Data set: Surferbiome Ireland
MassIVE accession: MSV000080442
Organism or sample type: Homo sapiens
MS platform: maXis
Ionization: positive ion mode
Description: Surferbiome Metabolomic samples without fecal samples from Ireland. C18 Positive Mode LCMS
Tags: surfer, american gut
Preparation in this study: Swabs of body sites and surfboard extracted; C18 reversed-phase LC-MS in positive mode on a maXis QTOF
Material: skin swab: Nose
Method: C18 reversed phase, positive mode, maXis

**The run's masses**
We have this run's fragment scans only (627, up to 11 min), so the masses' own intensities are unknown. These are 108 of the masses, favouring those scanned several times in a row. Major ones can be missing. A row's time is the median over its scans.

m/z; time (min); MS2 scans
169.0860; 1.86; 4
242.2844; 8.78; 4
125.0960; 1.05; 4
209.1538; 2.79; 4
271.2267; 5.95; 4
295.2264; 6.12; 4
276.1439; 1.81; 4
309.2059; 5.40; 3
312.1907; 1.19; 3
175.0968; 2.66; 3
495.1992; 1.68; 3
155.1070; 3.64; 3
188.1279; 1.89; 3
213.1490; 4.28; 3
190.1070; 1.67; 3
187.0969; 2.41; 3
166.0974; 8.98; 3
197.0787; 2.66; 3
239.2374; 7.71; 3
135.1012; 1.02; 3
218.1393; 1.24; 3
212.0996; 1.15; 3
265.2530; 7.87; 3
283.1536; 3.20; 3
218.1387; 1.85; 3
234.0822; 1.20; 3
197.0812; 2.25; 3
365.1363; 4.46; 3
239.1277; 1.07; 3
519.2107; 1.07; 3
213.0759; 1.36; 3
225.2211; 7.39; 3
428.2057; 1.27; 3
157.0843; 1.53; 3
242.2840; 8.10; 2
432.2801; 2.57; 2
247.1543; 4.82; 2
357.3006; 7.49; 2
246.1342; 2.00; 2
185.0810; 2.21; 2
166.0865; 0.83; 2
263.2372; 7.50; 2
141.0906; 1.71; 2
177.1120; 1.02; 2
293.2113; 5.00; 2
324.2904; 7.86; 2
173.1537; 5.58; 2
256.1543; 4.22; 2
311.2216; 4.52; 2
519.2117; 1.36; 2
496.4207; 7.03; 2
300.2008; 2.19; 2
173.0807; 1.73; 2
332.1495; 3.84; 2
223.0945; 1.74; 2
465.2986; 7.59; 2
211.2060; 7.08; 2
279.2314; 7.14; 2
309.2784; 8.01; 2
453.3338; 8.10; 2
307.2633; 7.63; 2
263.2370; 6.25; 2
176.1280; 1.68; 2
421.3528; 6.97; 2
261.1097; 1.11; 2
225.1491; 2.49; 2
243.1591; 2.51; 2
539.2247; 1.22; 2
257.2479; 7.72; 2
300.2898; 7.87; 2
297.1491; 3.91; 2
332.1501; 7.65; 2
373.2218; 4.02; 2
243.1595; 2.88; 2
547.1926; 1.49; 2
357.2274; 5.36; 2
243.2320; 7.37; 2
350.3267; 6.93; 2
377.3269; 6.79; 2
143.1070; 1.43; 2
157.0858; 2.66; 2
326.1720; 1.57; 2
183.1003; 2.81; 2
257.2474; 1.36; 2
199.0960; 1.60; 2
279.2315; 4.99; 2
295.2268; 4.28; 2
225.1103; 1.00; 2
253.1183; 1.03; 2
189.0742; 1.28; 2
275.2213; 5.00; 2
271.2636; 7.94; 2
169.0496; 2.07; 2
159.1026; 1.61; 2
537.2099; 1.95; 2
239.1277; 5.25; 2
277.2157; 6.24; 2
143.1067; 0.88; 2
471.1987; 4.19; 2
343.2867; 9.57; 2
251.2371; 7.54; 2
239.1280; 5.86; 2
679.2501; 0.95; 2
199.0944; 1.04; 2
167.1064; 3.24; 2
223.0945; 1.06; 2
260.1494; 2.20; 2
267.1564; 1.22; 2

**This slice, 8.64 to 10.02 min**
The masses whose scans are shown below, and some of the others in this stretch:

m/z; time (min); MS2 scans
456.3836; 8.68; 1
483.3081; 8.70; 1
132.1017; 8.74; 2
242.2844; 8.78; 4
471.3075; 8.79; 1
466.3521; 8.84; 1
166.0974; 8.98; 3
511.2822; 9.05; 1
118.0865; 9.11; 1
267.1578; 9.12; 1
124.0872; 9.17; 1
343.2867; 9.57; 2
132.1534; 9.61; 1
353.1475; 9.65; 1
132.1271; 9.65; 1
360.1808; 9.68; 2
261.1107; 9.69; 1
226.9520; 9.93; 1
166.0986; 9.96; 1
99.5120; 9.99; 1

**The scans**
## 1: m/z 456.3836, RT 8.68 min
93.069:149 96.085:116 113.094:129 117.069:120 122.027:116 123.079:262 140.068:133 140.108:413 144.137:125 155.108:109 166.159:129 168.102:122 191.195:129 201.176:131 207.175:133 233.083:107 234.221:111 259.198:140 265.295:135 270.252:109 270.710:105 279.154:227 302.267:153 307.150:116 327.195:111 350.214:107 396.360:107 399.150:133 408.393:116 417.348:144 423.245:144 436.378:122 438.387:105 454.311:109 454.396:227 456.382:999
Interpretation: Losses from the precursor: HF to 436.378, C2H4O2 to 396.360. By mass alone: 166.159 C11H20N+, 140.108 C8H14NO+, 117.069 C9H9+.

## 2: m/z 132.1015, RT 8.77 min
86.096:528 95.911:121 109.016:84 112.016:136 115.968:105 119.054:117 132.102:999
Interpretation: Best ion formula, uncertain: C6H14NO2+.

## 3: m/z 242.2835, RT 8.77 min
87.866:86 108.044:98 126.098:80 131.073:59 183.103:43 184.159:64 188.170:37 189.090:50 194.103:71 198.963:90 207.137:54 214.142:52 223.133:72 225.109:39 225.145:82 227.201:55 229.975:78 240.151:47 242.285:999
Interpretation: Best ion formula, uncertain: C16H36N+. This scan alone may not settle the call.

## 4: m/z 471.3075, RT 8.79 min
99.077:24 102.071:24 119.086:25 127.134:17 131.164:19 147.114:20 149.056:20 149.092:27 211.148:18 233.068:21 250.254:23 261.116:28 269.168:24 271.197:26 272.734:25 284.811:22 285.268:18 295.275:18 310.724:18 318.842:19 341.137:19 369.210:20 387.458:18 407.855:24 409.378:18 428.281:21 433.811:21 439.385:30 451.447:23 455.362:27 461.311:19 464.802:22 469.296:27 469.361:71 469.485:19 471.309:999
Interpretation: Losses from the precursor: C6H8O6 to 295.275. By mass alone: 119.086 C9H11+.

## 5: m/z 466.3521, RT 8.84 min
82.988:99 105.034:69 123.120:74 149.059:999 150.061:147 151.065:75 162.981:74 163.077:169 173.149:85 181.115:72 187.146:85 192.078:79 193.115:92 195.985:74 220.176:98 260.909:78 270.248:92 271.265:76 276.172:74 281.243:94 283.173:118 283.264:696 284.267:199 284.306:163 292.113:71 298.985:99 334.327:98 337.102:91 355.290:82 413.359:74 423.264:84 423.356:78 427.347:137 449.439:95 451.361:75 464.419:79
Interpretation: Best ion formula, uncertain: C27H48NO5+. (p = 0.54).
Assigned peaks: m/z 105.034 C7H5O+; m/z 149.059 C9H9O2+; m/z 283.264 C18H35O2+

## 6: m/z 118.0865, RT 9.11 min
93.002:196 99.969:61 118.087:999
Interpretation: Best ion formula, uncertain: C5H12NO2+. This scan alone may not settle the call.

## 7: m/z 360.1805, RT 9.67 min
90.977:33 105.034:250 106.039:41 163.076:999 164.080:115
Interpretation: [M+NH4]+ of C20H22O5; probably Di(propylene glycol) dibenzoate, CC(COCC(C)OC(=O)c1ccccc1)OC(=O)c1ccccc1 or a near isomer. (p = 0.72). Class: Benzene and substituted derivatives. This scan alone may not settle the call.
Candidates for C20H22O5 [M+NH4]+, with the chance of each: Di(propylene glycol) dibenzoate, CC(COCC(C)OC(=O)c1ccccc1)OC(=O)c1ccccc1, p=41%; 2-(2-benzoyloxypropoxy)propyl benzoate, CC(COC(=O)c1ccccc1)OCC(C)OC(=O)c1ccccc1, p=15%; 2-(1-benzoyloxypropan-2-yloxy)propyl benzoate, CC(COC(=O)c1ccccc1)OC(C)COC(=O)c1ccccc1, p=7%; 3-(3-benzoyloxypropoxy)propyl benzoate, O=C(OCCCOCCCOC(=O)c1ccccc1)c1ccccc1, p=5%; none of these, p=32%
Assigned peaks: m/z 105.034 C7H5O+; m/z 163.076 C10H11O2+

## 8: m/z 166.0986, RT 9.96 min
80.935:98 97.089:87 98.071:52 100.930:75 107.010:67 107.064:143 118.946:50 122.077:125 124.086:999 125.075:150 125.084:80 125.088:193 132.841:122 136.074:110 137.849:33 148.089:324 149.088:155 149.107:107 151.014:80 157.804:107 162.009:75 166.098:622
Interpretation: Best ion formula, uncertain: C8H12N3O+. This scan alone may not settle the call.

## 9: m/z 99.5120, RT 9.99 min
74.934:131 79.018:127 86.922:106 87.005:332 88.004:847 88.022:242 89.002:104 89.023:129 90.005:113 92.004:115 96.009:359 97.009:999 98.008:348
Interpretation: Unassigned.

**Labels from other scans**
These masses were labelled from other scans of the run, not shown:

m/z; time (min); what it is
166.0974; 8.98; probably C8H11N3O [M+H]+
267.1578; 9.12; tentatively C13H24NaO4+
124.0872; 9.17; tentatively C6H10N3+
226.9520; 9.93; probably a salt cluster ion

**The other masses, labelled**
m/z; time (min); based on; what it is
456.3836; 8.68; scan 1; unassigned
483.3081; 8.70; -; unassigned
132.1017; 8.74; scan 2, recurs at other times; tentatively C6H14NO2+ (perhaps background, or a peak's tail)
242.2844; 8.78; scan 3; tentatively C16H36N+
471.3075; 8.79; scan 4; unassigned
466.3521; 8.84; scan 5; tentatively C27H48NO5+
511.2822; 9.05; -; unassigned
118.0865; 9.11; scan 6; tentatively C5H12NO2+
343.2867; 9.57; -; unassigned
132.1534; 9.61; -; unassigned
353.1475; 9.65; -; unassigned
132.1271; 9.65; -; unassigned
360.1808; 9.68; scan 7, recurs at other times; likely Di(propylene glycol) dibenzoate or an isomer, C20H22O5 [M+NH4]+, usually a lab contaminant (perhaps background, or a peak's tail)
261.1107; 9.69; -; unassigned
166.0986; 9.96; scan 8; tentatively C8H12N3O+
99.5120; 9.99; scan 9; unassigned